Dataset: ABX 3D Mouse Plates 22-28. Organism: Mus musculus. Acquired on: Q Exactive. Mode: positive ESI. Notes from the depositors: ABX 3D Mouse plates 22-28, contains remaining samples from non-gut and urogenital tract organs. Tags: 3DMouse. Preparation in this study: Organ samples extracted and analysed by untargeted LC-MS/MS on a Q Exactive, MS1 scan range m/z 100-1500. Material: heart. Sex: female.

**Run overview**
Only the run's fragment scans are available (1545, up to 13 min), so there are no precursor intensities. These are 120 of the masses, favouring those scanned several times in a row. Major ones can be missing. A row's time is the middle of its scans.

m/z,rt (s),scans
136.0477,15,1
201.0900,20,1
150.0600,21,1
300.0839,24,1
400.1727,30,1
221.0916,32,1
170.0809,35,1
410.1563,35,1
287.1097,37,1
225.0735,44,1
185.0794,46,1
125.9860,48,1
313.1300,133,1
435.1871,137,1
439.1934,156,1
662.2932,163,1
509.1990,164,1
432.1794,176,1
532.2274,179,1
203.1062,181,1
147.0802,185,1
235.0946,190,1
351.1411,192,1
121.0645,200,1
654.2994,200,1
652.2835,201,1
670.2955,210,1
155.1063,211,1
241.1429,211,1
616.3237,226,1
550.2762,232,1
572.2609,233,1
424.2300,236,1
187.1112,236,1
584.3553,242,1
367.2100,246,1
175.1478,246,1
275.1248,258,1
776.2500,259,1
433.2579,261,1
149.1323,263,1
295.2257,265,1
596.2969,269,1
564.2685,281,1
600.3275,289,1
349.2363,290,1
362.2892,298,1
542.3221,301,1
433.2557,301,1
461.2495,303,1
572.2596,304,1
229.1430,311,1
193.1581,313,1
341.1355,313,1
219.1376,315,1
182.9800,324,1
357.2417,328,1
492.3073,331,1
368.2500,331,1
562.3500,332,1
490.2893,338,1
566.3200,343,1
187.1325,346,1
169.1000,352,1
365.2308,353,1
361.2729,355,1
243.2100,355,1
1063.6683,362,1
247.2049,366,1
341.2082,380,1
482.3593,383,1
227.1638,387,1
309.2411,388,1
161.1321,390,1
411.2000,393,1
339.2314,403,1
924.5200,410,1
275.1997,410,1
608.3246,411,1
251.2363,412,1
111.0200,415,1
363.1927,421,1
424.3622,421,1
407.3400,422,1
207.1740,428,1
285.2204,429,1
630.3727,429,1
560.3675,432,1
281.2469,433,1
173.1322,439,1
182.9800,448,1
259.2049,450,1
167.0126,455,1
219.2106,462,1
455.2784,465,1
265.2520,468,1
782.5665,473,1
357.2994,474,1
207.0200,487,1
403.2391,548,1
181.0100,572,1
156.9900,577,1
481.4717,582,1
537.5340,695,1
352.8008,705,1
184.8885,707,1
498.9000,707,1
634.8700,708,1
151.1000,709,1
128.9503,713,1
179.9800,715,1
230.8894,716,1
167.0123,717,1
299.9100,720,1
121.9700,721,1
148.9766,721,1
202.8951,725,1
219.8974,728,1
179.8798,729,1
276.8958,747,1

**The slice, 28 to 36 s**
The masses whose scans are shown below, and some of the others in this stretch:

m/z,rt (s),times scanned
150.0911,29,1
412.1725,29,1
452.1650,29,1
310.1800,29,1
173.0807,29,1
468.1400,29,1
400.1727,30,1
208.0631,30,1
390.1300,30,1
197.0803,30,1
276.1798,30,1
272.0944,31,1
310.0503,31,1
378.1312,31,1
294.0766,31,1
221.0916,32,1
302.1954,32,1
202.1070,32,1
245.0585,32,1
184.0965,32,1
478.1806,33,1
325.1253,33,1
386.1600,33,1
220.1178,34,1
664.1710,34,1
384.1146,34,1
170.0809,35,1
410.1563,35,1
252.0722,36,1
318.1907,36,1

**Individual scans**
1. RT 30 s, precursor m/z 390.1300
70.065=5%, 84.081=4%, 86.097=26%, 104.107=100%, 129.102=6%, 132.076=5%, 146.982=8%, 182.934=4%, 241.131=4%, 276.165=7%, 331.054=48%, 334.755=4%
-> Fragments with one fitting formula: 129.102 C6H13N2O+, 104.107 C5H14NO+, 86.097 C5H12N+, 70.065 C4H8N+. Possible markers: 104.107 (choline), 86.097 (leucine or isoleucine immonium).

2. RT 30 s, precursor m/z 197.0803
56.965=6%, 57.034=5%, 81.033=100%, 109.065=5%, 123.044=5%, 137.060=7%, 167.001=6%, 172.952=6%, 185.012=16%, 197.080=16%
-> Ion formula C10H13O4+; adduct and structure open. Confidence 0.99.
Peak assignments:
  57.034 = C3H5O+
  81.033 = C5H5O+
  109.065 = C7H9O+ loss of C3H4O3
  123.044 = C7H7O2+ loss of C3H6O2
  137.060 = C8H9O2+ loss of C2H4O2
  197.080 = C10H13O4+ (precursor)

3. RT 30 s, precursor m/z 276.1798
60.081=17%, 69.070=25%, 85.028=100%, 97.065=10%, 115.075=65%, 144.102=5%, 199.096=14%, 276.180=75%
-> Lipid: CAR 6:0;O (C13H25NO5, [M+H]+). Only the carbons, unsaturation and extra oxygens of the chain are known.
Peak assignments:
  60.081 = C3H10N+
  69.070 = C5H9+
  85.028 = C4H5O2+
  97.065 = C6H9O+
  115.075 = C6H11O2+
  144.102 = C7H14NO2+
  199.096 = C10H15O4+
  276.180 = C13H26NO5+ (precursor)

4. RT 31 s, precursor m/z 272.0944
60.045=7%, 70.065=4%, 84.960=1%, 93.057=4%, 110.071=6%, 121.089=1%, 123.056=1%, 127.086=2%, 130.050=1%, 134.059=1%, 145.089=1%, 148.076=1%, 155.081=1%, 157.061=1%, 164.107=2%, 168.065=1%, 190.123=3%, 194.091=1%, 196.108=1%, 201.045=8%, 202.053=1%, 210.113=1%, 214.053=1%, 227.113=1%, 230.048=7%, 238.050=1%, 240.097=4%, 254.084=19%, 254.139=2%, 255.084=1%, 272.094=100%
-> Precursor loses H2O to 254.084, C3H6 to 230.048. Tentative formulas, best first: C12H18NO4S+ 0.89. If right, neutral C12H17NO4S, [M+H]+. Assuming C12H18NO4S+: assigned product ions: 254.084 C12H16NO3S+, 230.048 C9H12NO4S+, 214.053 C9H12NO3S+, 210.113 C11H16NO3+, 202.053 C8H12NO3S+, 190.123 C12H16NO+, 168.065 C8H10NO3+, 164.107 C10H14NO+, 148.076 C9H10NO+, 134.059 C8H8NO+, 130.050 C5H8NO3+, 70.065 C4H8N+, 60.045 C2H6NO+.

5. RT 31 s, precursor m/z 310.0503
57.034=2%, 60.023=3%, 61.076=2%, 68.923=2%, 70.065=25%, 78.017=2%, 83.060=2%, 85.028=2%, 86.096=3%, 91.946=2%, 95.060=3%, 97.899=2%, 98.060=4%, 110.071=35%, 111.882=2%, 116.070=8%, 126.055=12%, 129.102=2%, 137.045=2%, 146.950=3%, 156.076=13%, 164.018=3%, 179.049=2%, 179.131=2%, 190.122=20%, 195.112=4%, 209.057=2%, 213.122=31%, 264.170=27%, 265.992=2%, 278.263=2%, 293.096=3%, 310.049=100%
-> Fragments with one fitting formula: 156.076 C6H10N3O2+, 126.055 C6H8NO2+, 110.071 C5H8N3+, 98.060 C5H8NO+, 95.060 C5H7N2+, 86.096 C5H12N+, 85.028 C4H5O2+, 83.060 C4H7N2+, 70.065 C4H8N+, 57.034 C3H5O+. Possible markers: 110.071 (histidine immonium), 70.065 (proline immonium).

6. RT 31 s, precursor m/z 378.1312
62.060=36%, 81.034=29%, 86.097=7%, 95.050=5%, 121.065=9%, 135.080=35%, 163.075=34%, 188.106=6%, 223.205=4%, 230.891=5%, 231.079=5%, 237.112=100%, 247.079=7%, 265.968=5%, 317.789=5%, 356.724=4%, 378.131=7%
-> Precursor loses C2H8NO4P to 237.112. Fragments with one fitting formula: 135.080 C9H11O+, 121.065 C8H9O+, 86.097 C5H12N+, 81.034 C5H5O+, 62.060 C2H8NO+.

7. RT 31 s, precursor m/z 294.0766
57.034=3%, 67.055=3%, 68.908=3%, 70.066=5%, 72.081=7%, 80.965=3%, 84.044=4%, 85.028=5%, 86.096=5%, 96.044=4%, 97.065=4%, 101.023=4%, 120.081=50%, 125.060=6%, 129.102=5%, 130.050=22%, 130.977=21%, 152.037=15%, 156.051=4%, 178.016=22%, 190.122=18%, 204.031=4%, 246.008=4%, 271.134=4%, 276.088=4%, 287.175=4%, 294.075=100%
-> Fragments with one fitting formula: 130.050 C5H8NO3+, 129.102 C6H13N2O+, 125.060 C7H9O2+, 101.023 C4H5O3+, 97.065 C6H9O+, 96.044 C5H6NO+, 86.096 C5H12N+, 85.028 C4H5O2+, 84.044 C4H6NO+, 72.081 C4H10N+, 70.066 C4H8N+, 67.055 C5H7+. Tentative formulas, best first: C12H17NNaO4S+ 0.08.

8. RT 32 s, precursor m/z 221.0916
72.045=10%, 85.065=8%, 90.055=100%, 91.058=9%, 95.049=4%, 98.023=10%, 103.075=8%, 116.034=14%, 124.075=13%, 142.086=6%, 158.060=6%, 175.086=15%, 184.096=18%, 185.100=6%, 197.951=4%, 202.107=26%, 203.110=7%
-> Tentative composition C11H13N2O3+. Confidence 0.69.
Candidates for C11H12N2O3 [M+H]+, with the chance of each:
  Oxindolylalanine, NC(CC1C(=O)Nc2ccccc21)C(=O)O, p=0.15
  something else, p=0.85
Peak assignments:
  72.045 = C3H6NO+
  85.065 = C5H9O+
  90.055 = C3H8NO2+
  95.049 = C6H7O+
  98.023 = C4H4NO2+
  116.034 = C4H6NO3+
  124.075 = C7H10NO+ loss of C4H3NO2
  158.060 = C10H8NO+ loss of CH5NO2
  175.086 = C10H11N2O+ loss of CH2O2

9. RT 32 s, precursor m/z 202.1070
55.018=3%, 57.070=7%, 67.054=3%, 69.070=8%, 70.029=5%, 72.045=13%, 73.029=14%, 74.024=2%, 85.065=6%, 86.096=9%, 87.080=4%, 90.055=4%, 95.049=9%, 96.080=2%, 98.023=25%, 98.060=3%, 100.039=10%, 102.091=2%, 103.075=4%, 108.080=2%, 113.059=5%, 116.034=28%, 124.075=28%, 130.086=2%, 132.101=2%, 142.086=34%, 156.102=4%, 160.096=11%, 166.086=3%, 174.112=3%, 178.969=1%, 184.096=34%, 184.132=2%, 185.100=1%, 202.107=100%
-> Ion formula C9H16NO4+; adduct and structure open. Confidence 1.00. Likely class: Organooxygen compounds.
Peak assignments:
  55.018 = C3H3O+
  57.070 = C4H9+
  67.054 = C5H7+
  69.070 = C5H9+
  70.029 = C3H4NO+
  72.045 = C3H6NO+
  73.029 = C3H5O2+
  74.024 = C2H4NO2+
  85.065 = C5H9O+
  86.096 = C5H12N+
  87.080 = C5H11O+
  90.055 = C3H8NO2+
  95.049 = C6H7O+
  96.080 = C6H10N+
  98.023 = C4H4NO2+
  98.060 = C5H8NO+
  100.039 = C4H6NO2+
  102.091 = C5H12NO+
  103.075 = C5H11O2+ loss of C4H5NO2
  108.080 = C7H10N+ loss of C2H6O4
  113.059 = C6H9O2+ loss of C3H7NO2
  116.034 = C4H6NO3+ loss of C5H10O
  124.075 = C7H10NO+ loss of C2H6O3
  130.086 = C6H12NO2+ loss of C3H4O2
  132.101 = C6H14NO2+ loss of C3H2O2
  142.086 = C7H12NO2+ loss of C2H4O2
  156.102 = C8H14NO2+ loss of CH2O2
  160.096 = C7H14NO3+ loss of C2H2O
  166.086 = C9H12NO2+ loss of 2 H2O
  174.112 = C8H16NO3+ loss of CO
  184.096 = C9H14NO3+ loss of H2O
  202.107 = C9H16NO4+ (precursor)

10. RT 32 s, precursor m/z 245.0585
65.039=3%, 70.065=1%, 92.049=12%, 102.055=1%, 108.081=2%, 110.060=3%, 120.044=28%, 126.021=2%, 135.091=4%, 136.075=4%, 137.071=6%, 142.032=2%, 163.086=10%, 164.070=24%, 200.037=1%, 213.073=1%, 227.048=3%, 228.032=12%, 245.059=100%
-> Ion C9H13N2O4S+, likely [M+H]+ of C9H12N2O4S; structure open. Confidence 0.97.
Peak assignments:
  65.039 = C5H5+
  70.065 = C4H8N+
  92.049 = C6H6N+
  102.055 = C4H8NO2+
  108.081 = C7H10N+
  110.060 = C6H8NO+
  120.044 = C7H6NO+
  126.021 = C2H8NO3S+
  135.091 = C8H11N2+
  136.075 = C8H10NO+
  137.071 = C7H9N2O+
  142.032 = C6H8NOS+
  163.086 = C9H11N2O+ loss of H2O3S
  164.070 = C9H10NO2+ loss of H3NO2S
  200.037 = C8H10NO3S+ loss of CH3NO
  227.048 = C9H11N2O3S+ loss of H2O
  228.032 = C9H10NO4S+ loss of NH3
  245.059 = C9H13N2O4S+ (precursor)

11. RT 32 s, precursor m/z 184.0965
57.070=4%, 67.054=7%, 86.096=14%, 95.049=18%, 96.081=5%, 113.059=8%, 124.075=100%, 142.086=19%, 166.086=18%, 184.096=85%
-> Ion formula C9H14NO3+; adduct and structure open. Confidence 1.00.
Peak assignments:
  57.070 = C4H9+
  67.054 = C5H7+
  86.096 = C5H12N+ loss of C4H2O3
  95.049 = C6H7O+ loss of C3H7NO2
  96.081 = C6H10N+ loss of C3H4O3
  113.059 = C6H9O2+ loss of C3H5NO
  124.075 = C7H10NO+ loss of C2H4O2
  142.086 = C7H12NO2+ loss of C2H2O
  166.086 = C9H12NO2+ loss of H2O
  184.096 = C9H14NO3+ (precursor)

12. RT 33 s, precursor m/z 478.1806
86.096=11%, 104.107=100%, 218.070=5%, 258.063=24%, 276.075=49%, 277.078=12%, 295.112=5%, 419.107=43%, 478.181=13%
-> Precursor loses C3H9N to 419.107. Fragments with one fitting formula: 104.107 C5H14NO+, 86.096 C5H12N+. Possible markers: 104.107 (choline).

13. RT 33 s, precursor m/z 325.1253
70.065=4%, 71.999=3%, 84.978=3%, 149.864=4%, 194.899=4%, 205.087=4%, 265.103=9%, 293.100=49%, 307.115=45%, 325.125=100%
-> Tentative composition C14H22NaO7+. This scan alone may not settle the call. Confidence 0.86.
Peak assignments:
  293.100 = C13H18NaO6+ loss of CH4O
  307.115 = C14H20NaO6+ loss of H2O
  325.125 = C14H22NaO7+ (precursor)

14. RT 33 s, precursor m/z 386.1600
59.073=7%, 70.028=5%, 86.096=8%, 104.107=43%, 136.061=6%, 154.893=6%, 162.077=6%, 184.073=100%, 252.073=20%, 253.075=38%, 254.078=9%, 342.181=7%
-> Fragments with one fitting formula: 162.077 C7H8N5+, 104.107 C5H14NO+, 86.096 C5H12N+. Possible markers: 104.107 (choline).

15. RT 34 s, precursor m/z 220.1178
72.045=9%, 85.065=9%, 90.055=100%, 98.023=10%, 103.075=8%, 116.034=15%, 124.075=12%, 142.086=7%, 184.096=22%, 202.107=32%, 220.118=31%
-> [M+H]+, C9H17NO5, CC(C)(CO)C(O)C(=O)NCCC(=O)O, pantothenic acid [level 2]. Compound class: Organooxygen compounds.
Peak assignments:
  72.045 = C3H6NO+
  85.065 = C5H9O+
  90.055 = C3H8NO2+
  98.023 = C4H4NO2+
  103.075 = C5H11O2+ (*C(O)C(C)(C)CO)
  116.034 = C4H6NO3+ (*C(=O)NCCC(=O)O)
  124.075 = C7H10NO+
  142.086 = C7H12NO2+ loss of C2H6O3
  184.096 = C9H14NO3+ loss of 2 H2O
  202.107 = C9H16NO4+ loss of H2O
  220.118 = C9H18NO5+ (precursor)

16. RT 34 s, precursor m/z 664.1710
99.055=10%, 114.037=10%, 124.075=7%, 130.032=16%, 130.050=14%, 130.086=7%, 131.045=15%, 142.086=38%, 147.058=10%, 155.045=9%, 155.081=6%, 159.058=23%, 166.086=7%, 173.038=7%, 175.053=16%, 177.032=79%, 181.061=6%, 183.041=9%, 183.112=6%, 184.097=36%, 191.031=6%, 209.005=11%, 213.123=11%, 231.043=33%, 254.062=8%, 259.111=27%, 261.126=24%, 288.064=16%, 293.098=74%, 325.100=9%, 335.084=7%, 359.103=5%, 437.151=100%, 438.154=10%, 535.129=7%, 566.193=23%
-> Precursor loses H3PO4 to 566.193. Fragments with one fitting formula: 155.081 C7H11N2O2+, 155.045 C6H7N2O3+, 142.086 C7H12NO2+, 130.086 C6H12NO2+, 130.050 C5H8NO3+, 124.075 C7H10NO+, 99.055 C4H7N2O+.

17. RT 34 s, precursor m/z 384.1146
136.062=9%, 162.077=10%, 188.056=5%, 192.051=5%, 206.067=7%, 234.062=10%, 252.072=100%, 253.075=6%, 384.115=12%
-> Neutral formula C14H17N5O8 ([M+H]+); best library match S-N6-succinyladenosine, SMILES O=C(O)CC(Nc1ncnc2c1ncn2C1OC(CO)C(O)C1O)C(=O)O. Compound class: Nucleosides, nucleotides, and analogues / Purine nucleosides.
Peak assignments:
  136.062 = C5H6N5+ protonated adenine
  162.077 = C7H8N5+
  188.056 = C8H6N5O+
  192.051 = C7H6N5O2+
  206.067 = C8H8N5O2+
  234.062 = C9H8N5O3+
  252.072 = C9H10N5O4+ (*n1cnc2c(NC(CC(=O)O)C(=O)O)ncnc21)
  384.115 = C14H18N5O8+ (precursor)

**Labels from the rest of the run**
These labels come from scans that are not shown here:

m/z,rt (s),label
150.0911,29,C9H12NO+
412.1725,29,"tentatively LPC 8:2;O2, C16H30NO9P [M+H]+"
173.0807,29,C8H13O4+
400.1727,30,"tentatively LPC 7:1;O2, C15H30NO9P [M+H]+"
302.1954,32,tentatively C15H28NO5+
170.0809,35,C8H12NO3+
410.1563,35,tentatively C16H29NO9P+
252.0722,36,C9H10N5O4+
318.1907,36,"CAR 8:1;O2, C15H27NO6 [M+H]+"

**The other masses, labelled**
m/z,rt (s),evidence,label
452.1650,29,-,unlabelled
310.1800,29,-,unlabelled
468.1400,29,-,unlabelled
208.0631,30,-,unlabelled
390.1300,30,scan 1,unlabelled
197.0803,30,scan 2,C10H13O4+
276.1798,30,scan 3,"CAR 6:0;O, C13H25NO5 [M+H]+"
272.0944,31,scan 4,unlabelled
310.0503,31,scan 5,unlabelled
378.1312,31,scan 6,unlabelled
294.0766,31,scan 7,unlabelled
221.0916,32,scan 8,tentatively C11H13N2O3+
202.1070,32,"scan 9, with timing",probably [M+H-H2O]+ of the molecule that gives 220.1178 (putatively pantothenic acid)
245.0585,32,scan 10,probably C9H12N2O4S [M+H]+
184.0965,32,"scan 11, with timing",probably [M+H-2H2O]+ of the molecule that gives 220.1178 (putatively pantothenic acid)
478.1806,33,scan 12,unlabelled
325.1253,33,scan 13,tentatively C14H22NaO7+
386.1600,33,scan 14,unlabelled
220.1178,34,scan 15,"putatively pantothenic acid, C9H17NO5 [M+H]+"
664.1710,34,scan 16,unlabelled
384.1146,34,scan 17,"putatively S-N6-succinyladenosine, C14H17N5O8 [M+H]+"

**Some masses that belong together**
- At 34 s, 3 masses probably come from one molecule, putatively pantothenic acid (C9H17NO5): 220.1178 [M+H]+, 202.1070 [M+H-H2O]+ and 184.0965 [M+H-2H2O]+.